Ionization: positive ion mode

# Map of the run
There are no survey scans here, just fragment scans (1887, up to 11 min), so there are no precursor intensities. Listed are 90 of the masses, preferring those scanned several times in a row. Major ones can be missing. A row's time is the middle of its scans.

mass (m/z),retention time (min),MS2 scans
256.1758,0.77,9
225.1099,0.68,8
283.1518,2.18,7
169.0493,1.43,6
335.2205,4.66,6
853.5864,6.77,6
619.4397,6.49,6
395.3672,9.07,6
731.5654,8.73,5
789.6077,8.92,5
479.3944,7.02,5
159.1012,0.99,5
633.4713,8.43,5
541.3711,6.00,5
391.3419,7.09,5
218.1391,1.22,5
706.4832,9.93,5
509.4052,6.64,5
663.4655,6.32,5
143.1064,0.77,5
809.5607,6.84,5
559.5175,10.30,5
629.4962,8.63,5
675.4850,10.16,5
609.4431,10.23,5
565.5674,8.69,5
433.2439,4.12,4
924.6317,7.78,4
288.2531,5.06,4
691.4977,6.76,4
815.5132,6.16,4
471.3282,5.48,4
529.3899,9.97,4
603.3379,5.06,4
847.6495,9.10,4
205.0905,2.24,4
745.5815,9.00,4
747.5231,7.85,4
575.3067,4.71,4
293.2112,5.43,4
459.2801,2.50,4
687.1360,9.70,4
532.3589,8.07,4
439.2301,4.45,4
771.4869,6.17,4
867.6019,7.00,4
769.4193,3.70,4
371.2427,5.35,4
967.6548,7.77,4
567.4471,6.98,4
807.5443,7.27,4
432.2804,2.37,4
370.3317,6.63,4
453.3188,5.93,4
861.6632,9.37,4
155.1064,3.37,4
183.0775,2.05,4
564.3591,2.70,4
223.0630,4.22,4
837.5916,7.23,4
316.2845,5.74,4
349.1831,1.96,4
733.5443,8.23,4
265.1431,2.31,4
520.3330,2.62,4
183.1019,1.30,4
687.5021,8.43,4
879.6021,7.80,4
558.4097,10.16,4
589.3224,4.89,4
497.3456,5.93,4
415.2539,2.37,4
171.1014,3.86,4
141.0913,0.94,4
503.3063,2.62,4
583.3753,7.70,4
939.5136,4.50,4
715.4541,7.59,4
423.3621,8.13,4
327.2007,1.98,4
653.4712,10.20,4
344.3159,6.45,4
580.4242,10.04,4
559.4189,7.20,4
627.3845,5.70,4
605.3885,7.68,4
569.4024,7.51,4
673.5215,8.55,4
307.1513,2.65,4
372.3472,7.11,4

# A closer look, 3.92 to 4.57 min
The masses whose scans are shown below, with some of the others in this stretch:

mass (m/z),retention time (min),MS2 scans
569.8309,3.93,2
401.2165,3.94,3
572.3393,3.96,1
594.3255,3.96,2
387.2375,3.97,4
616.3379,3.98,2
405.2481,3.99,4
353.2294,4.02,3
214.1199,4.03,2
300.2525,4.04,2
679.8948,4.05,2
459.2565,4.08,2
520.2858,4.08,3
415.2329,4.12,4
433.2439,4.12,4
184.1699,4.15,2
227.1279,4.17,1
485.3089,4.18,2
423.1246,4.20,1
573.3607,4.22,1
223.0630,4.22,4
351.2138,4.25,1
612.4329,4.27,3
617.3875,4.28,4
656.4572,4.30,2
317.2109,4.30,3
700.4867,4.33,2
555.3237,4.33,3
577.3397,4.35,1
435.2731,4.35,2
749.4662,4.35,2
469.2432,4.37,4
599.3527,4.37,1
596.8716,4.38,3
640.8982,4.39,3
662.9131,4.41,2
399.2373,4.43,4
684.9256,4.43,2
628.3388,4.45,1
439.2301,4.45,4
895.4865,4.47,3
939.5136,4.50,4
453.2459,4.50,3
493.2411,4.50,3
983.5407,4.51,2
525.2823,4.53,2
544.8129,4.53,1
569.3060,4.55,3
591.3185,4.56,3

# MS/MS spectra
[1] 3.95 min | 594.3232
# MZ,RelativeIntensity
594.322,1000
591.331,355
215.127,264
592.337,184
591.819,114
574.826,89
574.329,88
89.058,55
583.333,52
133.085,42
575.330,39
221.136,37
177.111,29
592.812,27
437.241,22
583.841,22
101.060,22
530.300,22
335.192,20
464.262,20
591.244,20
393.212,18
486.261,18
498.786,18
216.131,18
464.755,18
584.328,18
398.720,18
Tentative composition C24H49N3NaO12+. This ion alone may not settle the call.

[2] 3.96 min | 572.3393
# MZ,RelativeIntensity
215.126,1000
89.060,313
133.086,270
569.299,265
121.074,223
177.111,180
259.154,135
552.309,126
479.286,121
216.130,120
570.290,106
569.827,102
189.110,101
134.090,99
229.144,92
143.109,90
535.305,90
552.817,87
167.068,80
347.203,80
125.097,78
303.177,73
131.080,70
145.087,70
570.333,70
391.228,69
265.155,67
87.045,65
[M+H]+ of C24H49N3O12; best candidate, uncertain: [N-]=[N+]=NCCOCCOCCOCCOCCOCCOCCOCCOCCOCCOCCOCCO. This scan alone may not settle the call. Estimated probability 0.68.
Candidates for C24H49N3O12 [M+H]+, with the chance of each:
[N-]=[N+]=NCCOCCOCCOCCOCCOCCOCCOCCOCCOCCOCCOCCO, p=68%
something else, p=32%
Peak assignments:
87.045: C4H7O2+
89.060: C4H9O2+
125.097: C8H13O+
133.086: C6H13O3+
177.111: C8H17O4+
259.154: C13H23O5+
265.155: C14H21N2O3+
479.286: C23H43O10+ (CH7N3O2 lost)

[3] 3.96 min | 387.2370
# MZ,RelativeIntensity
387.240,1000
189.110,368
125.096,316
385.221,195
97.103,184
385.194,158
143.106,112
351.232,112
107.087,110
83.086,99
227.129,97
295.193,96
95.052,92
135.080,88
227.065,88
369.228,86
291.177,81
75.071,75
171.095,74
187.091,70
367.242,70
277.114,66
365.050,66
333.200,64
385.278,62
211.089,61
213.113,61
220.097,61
By mass alone: 135.080 C9H11O+, 83.086 C6H11+.

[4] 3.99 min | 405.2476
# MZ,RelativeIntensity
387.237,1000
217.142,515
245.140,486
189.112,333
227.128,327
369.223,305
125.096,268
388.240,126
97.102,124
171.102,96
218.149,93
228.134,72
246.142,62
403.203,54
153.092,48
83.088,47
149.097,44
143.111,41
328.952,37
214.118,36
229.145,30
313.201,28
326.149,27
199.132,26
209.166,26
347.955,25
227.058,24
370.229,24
Tentative composition C20H37O8+. This scan alone may not settle the call. Estimated probability 0.79.
Peak assignments:
97.102: C7H13+
125.096: C8H13O+
171.102: C9H15O3+
189.112: C9H17O4+
227.128: C12H19O4+
387.237: C20H35O7+ (H2O lost)

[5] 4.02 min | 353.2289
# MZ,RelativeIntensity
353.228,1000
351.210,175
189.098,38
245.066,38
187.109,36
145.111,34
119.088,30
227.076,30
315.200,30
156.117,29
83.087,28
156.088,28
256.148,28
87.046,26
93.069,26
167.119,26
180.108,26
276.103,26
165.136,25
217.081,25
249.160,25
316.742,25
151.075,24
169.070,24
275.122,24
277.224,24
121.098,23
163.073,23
By mass alone: 93.069 C7H9+.

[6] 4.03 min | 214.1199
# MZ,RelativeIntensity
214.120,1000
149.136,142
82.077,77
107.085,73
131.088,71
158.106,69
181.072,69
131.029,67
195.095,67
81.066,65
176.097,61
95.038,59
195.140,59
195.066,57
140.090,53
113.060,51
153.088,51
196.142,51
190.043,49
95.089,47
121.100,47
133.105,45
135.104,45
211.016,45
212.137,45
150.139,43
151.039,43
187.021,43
Composition C12H17NNaO+; not identified further. This ion alone may not settle the call.

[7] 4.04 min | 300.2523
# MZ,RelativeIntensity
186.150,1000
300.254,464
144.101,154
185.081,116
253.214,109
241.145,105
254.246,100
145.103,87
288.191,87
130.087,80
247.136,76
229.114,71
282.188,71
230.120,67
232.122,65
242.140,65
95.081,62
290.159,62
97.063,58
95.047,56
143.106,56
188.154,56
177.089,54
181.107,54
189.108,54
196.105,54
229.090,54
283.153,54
Composition C17H34NO3+; not identified further. This scan alone may not settle the call.

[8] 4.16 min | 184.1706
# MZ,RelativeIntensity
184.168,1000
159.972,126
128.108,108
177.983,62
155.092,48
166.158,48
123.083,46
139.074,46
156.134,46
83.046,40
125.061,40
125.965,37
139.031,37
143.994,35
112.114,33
Tentative composition C11H22NO+. This scan alone may not settle the call.

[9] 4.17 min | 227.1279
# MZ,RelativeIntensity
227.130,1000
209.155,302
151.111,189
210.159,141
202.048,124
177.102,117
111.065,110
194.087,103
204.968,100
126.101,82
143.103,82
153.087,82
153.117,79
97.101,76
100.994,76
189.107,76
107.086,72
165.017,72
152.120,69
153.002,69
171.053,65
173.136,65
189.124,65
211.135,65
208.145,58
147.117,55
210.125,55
By mass alone: 147.117 C11H15+, 107.086 C8H11+, 97.101 C7H13+.

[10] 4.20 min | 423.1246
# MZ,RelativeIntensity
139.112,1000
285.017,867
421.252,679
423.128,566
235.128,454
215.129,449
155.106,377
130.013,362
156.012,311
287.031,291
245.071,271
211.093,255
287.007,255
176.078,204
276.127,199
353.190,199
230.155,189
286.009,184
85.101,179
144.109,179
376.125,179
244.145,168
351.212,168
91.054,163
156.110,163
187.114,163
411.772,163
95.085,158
By mass alone: 139.112 C9H15O+, 91.054 C7H7+, 85.101 C6H13+. Possible markers: 91.054 (benzyl or tropylium).

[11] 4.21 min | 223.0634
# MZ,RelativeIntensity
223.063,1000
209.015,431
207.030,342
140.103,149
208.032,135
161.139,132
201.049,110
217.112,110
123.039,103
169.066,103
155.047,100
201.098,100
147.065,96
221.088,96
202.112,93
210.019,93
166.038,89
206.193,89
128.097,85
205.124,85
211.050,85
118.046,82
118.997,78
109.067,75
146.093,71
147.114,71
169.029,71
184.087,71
Reads as siloxane background ion. This scan alone may not settle the call. Estimated probability 0.93.

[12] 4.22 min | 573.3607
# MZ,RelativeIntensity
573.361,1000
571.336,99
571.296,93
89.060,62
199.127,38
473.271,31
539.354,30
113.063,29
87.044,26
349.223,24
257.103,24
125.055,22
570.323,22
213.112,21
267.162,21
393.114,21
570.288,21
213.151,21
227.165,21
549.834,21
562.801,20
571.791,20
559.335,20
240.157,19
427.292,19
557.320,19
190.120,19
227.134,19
By mass alone: 89.060 C4H9O2+, 87.044 C4H7O2+. Possible markers: 89.060 (polyethylene glycol unit).

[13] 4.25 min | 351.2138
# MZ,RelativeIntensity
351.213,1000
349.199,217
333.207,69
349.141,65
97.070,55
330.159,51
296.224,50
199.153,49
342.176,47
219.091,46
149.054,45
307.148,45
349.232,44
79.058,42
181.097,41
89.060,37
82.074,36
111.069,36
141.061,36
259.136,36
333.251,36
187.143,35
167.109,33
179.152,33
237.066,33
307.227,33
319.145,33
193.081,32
Tentative composition C18H32NaO5+. This scan alone may not settle the call.

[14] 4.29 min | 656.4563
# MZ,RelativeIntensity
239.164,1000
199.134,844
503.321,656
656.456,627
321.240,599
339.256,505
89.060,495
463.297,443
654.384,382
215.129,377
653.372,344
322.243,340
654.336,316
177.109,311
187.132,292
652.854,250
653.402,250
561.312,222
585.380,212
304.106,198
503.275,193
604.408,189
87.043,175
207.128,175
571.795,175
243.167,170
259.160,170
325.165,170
By mass alone: 89.060 C4H9O2+, 87.043 C4H7O2+. Possible markers: 89.060 (polyethylene glycol unit).

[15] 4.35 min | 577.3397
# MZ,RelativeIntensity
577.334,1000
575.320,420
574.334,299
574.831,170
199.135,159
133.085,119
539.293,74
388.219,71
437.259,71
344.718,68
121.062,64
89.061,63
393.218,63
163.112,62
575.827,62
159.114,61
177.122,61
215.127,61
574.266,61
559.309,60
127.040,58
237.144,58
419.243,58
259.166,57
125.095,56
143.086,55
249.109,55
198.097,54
Tentative composition C32H49O9+. This scan alone may not settle the call.

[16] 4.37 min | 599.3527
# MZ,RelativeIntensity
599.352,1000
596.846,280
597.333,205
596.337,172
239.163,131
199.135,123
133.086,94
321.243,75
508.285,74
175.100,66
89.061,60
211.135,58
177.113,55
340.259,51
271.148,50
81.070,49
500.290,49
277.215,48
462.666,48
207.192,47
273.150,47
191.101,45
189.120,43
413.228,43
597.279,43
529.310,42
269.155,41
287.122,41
By mass alone: 133.086 C6H13O3+, 81.070 C6H9+. Possible markers: 133.086 (polyethylene glycol unit).

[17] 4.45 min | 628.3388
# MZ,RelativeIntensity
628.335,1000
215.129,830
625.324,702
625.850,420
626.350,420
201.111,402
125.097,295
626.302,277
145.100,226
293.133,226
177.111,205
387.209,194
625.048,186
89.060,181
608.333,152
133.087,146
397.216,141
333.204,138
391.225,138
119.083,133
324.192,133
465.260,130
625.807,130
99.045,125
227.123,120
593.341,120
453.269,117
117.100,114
Neutral losses: HF to 608.333. By mass alone: 89.060 C4H9O2+. Possible markers: 89.060 (polyethylene glycol unit).

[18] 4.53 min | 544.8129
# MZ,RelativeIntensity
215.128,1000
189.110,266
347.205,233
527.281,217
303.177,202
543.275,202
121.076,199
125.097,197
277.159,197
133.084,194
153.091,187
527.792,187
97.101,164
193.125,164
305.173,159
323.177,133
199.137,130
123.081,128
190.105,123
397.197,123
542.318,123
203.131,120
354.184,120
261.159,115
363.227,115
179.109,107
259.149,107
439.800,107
By mass alone: 153.091 C9H13O2+, 121.076 C7H9N2+, 97.101 C7H13+.

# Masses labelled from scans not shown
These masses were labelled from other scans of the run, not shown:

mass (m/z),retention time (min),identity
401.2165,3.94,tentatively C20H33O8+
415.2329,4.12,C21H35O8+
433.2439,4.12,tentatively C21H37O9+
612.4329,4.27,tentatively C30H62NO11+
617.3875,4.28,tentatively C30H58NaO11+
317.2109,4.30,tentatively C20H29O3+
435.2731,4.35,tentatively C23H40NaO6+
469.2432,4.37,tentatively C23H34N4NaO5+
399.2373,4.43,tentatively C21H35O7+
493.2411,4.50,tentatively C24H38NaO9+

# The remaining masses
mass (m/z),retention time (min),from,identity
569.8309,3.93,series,"probably a PEG-type polymer or detergent, one of a series 44.026 Da apart in neutral mass"
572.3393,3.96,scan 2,"tentatively [N-]=[N+]=NCCOCCOCCOCCOCCOCCOCCOCCOCCOCCOCCOCCO, C24H49N3O12 [M+H]+, usually a lab contaminant"
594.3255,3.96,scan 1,tentatively C24H49N3NaO12+
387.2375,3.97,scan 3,unassigned
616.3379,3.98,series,"probably a PEG-type polymer or detergent, one of a series 44.026 Da apart in neutral mass"
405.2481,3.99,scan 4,tentatively C20H37O8+
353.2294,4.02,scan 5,unassigned
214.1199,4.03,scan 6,probably C12H17NNaO+
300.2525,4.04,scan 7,probably C17H34NO3+
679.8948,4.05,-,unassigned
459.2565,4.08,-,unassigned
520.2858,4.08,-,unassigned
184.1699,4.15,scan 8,tentatively C11H22NO+
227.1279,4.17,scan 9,unassigned
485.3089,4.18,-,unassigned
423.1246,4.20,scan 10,unassigned
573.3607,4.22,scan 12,unassigned
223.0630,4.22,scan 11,probably a siloxane background ion
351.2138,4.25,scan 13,tentatively C18H32NaO5+
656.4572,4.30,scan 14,unassigned
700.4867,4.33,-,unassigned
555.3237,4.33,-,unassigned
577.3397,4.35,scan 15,tentatively C32H49O9+
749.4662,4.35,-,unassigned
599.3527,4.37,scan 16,unassigned
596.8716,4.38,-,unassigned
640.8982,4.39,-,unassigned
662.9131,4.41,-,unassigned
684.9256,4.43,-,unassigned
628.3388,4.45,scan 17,unassigned
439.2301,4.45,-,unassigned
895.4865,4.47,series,"probably a PEG-type polymer or detergent, one of a series 44.026 Da apart in neutral mass"
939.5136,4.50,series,"probably a PEG-type polymer or detergent, one of a series 44.026 Da apart in neutral mass"
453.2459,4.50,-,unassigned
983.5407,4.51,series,"probably a PEG-type polymer or detergent, one of a series 44.026 Da apart in neutral mass"
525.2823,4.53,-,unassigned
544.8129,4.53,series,"probably a PEG-type polymer or detergent, one of a series 44.026 Da apart in neutral mass"
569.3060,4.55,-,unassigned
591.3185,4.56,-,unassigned